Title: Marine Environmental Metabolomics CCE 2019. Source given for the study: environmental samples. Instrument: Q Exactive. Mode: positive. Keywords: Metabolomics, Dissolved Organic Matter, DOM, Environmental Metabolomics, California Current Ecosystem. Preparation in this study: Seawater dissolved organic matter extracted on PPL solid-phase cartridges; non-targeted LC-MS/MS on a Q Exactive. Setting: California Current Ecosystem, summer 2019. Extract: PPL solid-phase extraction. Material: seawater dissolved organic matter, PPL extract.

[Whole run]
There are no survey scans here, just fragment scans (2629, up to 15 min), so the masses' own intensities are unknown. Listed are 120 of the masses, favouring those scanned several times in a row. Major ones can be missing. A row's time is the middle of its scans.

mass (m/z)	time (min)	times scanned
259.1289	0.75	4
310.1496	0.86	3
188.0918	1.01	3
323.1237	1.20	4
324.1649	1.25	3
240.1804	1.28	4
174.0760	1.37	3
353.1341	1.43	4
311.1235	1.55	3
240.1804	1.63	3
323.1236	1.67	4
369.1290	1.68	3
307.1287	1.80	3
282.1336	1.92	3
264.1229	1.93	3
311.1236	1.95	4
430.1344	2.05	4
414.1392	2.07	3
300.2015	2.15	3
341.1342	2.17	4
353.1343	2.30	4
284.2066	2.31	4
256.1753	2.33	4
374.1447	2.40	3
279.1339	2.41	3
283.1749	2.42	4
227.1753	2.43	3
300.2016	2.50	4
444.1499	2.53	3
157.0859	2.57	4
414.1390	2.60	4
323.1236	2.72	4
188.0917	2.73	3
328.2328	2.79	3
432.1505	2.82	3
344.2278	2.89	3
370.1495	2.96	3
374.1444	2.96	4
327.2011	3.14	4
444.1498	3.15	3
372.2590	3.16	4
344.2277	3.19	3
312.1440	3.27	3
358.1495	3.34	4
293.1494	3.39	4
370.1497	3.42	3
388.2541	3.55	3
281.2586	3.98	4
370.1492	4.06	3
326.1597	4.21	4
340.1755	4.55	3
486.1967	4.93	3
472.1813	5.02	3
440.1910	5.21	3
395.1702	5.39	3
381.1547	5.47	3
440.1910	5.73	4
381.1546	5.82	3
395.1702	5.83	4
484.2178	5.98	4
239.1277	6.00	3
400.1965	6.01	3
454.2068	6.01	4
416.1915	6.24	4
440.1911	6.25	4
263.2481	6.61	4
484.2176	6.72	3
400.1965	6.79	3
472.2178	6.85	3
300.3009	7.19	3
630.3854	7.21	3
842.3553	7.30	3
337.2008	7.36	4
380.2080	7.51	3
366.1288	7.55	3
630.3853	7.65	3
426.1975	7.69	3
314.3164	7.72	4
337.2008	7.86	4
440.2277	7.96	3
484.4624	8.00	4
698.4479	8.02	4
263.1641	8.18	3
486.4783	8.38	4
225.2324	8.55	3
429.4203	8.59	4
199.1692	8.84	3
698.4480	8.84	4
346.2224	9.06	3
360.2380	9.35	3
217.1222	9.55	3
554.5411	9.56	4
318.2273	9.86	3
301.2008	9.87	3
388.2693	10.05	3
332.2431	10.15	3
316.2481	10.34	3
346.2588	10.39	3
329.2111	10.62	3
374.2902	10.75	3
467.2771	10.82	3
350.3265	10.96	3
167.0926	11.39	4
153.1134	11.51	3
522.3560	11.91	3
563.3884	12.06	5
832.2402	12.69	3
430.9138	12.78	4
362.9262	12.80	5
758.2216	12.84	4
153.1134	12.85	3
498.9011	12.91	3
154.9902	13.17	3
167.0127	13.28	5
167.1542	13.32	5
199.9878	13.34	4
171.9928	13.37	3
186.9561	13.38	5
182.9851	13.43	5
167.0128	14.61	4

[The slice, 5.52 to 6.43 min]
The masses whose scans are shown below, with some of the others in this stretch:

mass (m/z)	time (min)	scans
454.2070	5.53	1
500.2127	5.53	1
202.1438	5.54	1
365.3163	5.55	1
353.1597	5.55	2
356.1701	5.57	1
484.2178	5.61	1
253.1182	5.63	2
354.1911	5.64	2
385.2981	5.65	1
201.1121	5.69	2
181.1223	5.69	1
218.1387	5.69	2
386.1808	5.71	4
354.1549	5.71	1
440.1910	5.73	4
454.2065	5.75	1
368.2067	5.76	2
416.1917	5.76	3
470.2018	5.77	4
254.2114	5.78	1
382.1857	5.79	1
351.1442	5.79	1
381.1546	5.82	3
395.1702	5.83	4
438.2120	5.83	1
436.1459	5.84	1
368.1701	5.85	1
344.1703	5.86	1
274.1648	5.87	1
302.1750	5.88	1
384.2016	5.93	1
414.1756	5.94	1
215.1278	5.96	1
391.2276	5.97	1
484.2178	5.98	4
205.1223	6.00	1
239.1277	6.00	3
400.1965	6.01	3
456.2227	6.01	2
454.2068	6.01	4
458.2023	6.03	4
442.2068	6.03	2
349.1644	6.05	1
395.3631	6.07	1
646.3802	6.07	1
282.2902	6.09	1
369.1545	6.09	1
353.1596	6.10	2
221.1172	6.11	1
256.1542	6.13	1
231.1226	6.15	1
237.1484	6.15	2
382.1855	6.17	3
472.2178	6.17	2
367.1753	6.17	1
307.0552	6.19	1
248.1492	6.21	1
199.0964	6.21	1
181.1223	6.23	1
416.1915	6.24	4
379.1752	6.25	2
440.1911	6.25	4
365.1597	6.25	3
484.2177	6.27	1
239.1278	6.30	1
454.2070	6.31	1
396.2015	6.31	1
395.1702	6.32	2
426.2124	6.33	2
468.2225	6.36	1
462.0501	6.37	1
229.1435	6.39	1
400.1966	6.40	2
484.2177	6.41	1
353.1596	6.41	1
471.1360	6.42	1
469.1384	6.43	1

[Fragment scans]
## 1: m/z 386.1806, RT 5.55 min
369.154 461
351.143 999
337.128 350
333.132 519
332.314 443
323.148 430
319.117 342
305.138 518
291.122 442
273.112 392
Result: Composition C18H28NO8+; not identified further.

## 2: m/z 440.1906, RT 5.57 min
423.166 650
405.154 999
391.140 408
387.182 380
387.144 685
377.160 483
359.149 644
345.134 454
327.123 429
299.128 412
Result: Ion C21H30NO9+, likely [M+NH4]+ of C21H26O9; structure open. (p = 0.96)

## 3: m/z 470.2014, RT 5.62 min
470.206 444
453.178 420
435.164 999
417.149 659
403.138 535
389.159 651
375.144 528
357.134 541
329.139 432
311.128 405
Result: Ion C22H32NO10+, likely [M+NH4]+ of C22H28O10; structure open. (p = 0.94)

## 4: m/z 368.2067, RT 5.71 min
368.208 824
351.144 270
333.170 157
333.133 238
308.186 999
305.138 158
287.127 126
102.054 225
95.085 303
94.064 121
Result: Ion C19H30NO6+, likely [M+H]+ of C19H29NO6; structure open.

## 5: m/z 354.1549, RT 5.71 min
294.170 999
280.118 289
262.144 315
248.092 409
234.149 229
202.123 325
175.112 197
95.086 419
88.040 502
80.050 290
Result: Composition C17H24NO7+; not identified further. (p = 0.97)

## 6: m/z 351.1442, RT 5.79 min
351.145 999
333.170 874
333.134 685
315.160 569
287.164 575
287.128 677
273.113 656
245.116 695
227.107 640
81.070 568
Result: Ion C18H23O7+, likely [M+H]+ of C18H22O7; structure open. (p = 0.88)

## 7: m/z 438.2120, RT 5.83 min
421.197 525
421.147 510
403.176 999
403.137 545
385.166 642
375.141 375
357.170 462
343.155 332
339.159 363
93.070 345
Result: Ion C22H32NO8+, likely [M+NH4]+ of C22H28O8; structure open. (p = 0.86)

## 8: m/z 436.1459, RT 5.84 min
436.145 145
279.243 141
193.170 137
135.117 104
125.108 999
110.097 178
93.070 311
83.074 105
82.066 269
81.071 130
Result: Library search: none. Formula candidates: C18H22N5O8+, score 0.28. By mass alone: 125.108 C7H13N2+, 110.097 C7H12N+, 93.070 C7H9+, 82.066 C5H8N+, 81.071 C6H9+.

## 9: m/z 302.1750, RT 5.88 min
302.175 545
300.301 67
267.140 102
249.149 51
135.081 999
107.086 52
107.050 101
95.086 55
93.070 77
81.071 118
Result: Ion C18H24NO3+, likely [M+NH4]+ of C18H20O3; structure open. (p = 0.84)

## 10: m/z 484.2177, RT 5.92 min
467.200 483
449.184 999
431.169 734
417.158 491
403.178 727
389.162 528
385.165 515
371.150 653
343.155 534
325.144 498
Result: Ion C23H34NO10+, likely [M+NH4]+ of C23H30O10; structure open. (p = 0.94)

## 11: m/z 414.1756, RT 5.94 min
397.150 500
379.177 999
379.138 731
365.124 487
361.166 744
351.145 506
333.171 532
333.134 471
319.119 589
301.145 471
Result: Ion C19H28NO9+, likely [M+NH4]+ of C19H24O9; structure open. (p = 0.99)

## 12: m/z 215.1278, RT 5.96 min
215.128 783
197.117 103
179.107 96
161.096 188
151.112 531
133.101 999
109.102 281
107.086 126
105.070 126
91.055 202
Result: A weak lead: FA 11:2;O2, C11H18O4, [M+H]+. (p = 0.61)

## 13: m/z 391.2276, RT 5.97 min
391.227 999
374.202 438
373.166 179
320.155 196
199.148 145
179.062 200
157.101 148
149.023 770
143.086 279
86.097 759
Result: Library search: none. No confident formula. Mass differences fit NH3 to 374.202. By mass alone: 149.023 C8H5O3+, 143.086 C11H11+, 86.097 C5H12N+.

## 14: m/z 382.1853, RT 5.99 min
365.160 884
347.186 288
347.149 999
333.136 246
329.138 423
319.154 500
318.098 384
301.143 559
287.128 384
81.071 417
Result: Composition C19H28NO7+; not identified further. (p = 1.00)

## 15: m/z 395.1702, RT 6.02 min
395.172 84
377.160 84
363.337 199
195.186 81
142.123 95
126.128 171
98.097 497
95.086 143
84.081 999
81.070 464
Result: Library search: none. No confident formula. By mass alone: 126.128 C8H16N+, 98.097 C6H12N+, 95.086 C7H11+, 84.081 C5H10N+, 81.070 C6H9+.

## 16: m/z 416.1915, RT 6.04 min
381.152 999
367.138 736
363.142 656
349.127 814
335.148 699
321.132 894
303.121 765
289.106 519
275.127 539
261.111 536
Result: Composition C19H30NO9+; not identified further. A better scan would help confirm this.

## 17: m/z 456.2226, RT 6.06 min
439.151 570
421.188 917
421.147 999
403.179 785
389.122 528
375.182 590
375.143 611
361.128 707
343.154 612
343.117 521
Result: Ion C22H34NO9+, likely [M+NH4]+ of C22H30O9; structure open.

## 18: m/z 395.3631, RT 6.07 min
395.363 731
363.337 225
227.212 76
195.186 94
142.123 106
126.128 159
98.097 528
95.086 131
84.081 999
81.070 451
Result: Ion C24H47N2O2+, likely [M+H]+ of C24H46N2O2; structure open. (p = 0.89)

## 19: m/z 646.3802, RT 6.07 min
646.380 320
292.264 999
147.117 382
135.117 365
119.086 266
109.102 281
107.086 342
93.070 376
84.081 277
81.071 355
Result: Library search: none. Formula candidates: C32H56NO12+, score 0.64. By mass alone: 147.117 C11H15+, 135.117 C10H15+, 107.086 C8H11+, 93.070 C7H9+, 81.071 C6H9+.

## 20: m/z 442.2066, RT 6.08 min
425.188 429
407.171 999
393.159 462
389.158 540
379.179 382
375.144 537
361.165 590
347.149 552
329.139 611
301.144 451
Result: Ion C21H32NO9+, likely [M+NH4]+ of C21H28O9; structure open. (p = 0.96)

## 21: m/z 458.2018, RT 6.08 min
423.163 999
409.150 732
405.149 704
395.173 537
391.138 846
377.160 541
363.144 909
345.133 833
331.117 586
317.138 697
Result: Ion C21H32NO10+, likely [M+NH4]+ of C21H28O10; structure open.

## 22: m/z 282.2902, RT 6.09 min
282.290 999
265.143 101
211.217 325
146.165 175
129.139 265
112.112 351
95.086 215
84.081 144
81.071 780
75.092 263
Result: Ion C17H36N3+, likely [M+H]+ of C17H35N3; structure open. (p = 0.96).
Possible structures for C17H35N3 [M+H]+ (probability): CC(C)=CCCC(C)=CCNCCCNCCCCN (in silico) (0.08) | CC(C)=CCCC(C)=CCNCCCCNCCCN (in silico) (0.06) | something else (0.86)

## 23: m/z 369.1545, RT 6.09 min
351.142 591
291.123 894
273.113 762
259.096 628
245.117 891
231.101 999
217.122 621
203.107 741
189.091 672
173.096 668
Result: Ion C18H25O8+, likely [M+H]+ of C18H24O8; structure open. (p = 0.88)

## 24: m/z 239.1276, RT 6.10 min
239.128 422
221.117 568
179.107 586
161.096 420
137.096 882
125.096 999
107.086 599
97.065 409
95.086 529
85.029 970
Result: Composition C13H19O4+; not identified further. (p = 1.00)

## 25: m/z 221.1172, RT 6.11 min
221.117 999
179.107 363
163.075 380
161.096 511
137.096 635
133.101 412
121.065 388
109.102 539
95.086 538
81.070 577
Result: Composition C13H17O3+; not identified further. (p = 1.00)

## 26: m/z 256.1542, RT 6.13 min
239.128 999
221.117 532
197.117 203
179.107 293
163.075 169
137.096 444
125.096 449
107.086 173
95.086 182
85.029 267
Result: Ion C13H22NO4+, likely [M+NH4]+ of C13H18O4; structure open. (p = 0.99)

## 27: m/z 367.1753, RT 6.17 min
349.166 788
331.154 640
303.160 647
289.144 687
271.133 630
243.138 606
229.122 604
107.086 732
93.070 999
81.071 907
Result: Ion C19H27O7+, likely [M+H]+ of C19H26O7; structure open. (p = 0.95)

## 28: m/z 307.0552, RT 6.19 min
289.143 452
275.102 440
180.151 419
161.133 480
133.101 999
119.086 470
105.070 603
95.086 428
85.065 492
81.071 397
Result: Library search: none. No confident formula. By mass alone: 105.070 C8H9+, 95.086 C7H11+, 85.065 C5H9O+, 81.071 C6H9+.

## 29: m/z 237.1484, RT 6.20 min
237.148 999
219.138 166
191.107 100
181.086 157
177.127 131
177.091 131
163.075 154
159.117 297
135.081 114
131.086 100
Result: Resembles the [M+H]+ spectrum of parthenolide (C=C1C(=O)OC2C1CCC(C)=CCCC1(C)OC21, m/z 249.1485); the precursor differs by -C. So [M+H]+ of C14H20O3. The link is tentative.

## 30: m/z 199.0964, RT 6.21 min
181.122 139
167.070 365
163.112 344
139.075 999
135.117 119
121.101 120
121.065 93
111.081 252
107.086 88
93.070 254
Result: Ion C10H15O4+, likely [M+H]+ of C10H14O4; structure open. (p = 0.87)

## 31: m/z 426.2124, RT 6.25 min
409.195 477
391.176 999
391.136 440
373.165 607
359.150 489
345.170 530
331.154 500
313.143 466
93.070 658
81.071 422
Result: Composition C21H32NO8+; not identified further. (p = 0.94)

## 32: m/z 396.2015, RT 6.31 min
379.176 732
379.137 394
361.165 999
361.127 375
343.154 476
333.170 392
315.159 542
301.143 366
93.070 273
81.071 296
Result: Ion C20H30NO7+, likely [M+NH4]+ of C20H26O7; structure open. (p = 0.94)

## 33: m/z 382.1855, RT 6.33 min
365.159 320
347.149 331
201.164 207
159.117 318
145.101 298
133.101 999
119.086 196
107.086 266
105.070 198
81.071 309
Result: Ion C19H28NO7+, likely [M+NH4]+ of C19H24O7; structure open. (p = 0.96)

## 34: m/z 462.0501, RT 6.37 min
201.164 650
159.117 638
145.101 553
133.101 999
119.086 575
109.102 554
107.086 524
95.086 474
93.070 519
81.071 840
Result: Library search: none. Formula candidates: C15H21NNaO10S2+, score 0.39. By mass alone: 159.117 C12H15+, 145.101 C11H13+, 119.086 C9H11+, 109.102 C8H13+, 81.071 C6H9+.

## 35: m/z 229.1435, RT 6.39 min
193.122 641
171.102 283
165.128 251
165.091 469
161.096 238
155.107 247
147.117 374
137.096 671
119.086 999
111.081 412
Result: Ion C12H21O4+, likely [M+H]+ of C12H20O4; structure open. (p = 0.92)

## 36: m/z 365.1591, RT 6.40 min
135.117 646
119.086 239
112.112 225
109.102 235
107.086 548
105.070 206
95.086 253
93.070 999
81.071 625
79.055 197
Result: Level 4: C19H25O7+.

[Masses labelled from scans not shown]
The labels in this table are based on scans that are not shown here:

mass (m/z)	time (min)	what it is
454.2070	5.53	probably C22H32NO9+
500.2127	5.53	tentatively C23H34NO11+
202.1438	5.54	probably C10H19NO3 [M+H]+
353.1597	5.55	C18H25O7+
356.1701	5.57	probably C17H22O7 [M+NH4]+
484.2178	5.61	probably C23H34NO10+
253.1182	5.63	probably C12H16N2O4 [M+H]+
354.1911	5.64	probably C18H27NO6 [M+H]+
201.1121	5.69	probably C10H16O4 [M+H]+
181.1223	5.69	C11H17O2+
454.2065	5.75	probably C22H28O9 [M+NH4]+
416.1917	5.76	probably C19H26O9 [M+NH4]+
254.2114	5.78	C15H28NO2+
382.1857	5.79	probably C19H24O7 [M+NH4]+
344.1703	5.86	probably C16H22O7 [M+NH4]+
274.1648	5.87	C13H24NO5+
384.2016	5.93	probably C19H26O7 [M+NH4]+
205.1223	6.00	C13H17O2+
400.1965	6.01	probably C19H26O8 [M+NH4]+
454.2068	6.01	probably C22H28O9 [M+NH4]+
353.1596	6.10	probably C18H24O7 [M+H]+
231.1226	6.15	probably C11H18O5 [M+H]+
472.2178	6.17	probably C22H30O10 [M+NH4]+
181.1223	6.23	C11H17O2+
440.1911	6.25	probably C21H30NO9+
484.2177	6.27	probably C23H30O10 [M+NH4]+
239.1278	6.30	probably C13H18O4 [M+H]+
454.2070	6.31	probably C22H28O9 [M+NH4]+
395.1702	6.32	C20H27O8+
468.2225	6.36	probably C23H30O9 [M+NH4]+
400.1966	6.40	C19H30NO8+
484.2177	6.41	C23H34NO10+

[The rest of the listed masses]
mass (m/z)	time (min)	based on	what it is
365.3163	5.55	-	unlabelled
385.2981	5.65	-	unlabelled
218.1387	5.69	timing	probably [M+NH4]+ of the molecule that gives 201.1121 (C10H16O4)
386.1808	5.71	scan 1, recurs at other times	probably C18H28NO8+ (perhaps background, or a peak's tail)
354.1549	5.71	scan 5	C17H24NO7+
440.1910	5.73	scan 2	probably C21H26O9 [M+NH4]+
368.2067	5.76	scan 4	probably C19H29NO6 [M+H]+
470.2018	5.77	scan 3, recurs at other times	probably C22H28O10 [M+NH4]+ (perhaps background, or a peak's tail)
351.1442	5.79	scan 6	probably C18H22O7 [M+H]+
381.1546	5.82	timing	probably [M+H-H2O]+ of the molecule that gives 416.1917 (C19H26O9)
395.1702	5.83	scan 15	unlabelled
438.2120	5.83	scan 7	probably C22H28O8 [M+NH4]+
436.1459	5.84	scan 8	unlabelled
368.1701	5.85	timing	probably [M+NH4]+ of the molecule that gives 351.1442 (C18H22O7)
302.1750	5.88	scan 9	probably C18H20O3 [M+NH4]+
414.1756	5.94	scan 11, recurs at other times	probably C19H24O9 [M+NH4]+ (perhaps background, or a peak's tail)
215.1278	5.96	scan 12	tentatively FA 11:2;O2, C11H18O4 [M+H]+
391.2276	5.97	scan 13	unlabelled
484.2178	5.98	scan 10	probably C23H30O10 [M+NH4]+
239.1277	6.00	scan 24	C13H19O4+
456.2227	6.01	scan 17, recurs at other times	probably C22H30O9 [M+NH4]+ (perhaps background, or a peak's tail)
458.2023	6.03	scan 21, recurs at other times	probably C21H28O10 [M+NH4]+ (perhaps background, or a peak's tail)
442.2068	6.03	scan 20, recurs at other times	probably C21H28O9 [M+NH4]+ (perhaps background, or a peak's tail)
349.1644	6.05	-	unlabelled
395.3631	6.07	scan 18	probably C24H46N2O2 [M+H]+
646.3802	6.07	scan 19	unlabelled
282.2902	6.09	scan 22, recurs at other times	probably C17H35N3 [M+H]+ (perhaps background, or a peak's tail)
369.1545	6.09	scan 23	probably C18H24O8 [M+H]+
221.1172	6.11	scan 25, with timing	probably [M+H-H2O]+ of the molecule that gives 256.1542 (C13H18O4)
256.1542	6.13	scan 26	probably C13H18O4 [M+NH4]+
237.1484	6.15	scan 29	probably C14H20O3 [M+H]+
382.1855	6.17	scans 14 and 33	probably C19H24O7 [M+NH4]+
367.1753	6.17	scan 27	probably C19H26O7 [M+H]+
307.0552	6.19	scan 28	unlabelled
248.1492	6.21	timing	probably [M+NH4]+ of the molecule that gives 231.1226 (C11H18O5)
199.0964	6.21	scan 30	probably C10H14O4 [M+H]+
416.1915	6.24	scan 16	probably C19H30NO9+
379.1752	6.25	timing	probably [M+H]+ of the molecule that gives 396.2015 (C20H26O7)
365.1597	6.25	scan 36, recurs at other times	C19H25O7+ (perhaps background, or a peak's tail)
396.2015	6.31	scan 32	probably C20H26O7 [M+NH4]+
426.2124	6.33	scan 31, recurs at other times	C21H32NO8+ (perhaps background, or a peak's tail)
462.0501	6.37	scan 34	unlabelled
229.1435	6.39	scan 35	probably C12H20O4 [M+H]+
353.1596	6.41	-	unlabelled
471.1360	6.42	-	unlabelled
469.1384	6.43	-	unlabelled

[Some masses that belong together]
- At 5.69 min, 2 masses probably come from one molecule, C10H16O4: 201.1121 [M+H]+ and 218.1387 [M+NH4]+.
- At 5.76 min, 2 masses probably come from one molecule, C19H26O9: 416.1917 [M+NH4]+ and 381.1546 [M+H-H2O]+.
- At 5.79 min, 2 masses probably come from one molecule, C18H22O7: 351.1442 [M+H]+ and 368.1701 [M+NH4]+.
- At 6.13 min, 2 masses probably come from one molecule, C13H18O4: 256.1542 [M+NH4]+ and 221.1172 [M+H-H2O]+.
- At 6.15 min, 2 masses probably come from one molecule, C11H18O5: 231.1226 [M+H]+ and 248.1492 [M+NH4]+.
- At 6.31 min, 2 masses probably come from one molecule, C20H26O7: 396.2015 [M+NH4]+ and 379.1752 [M+H]+.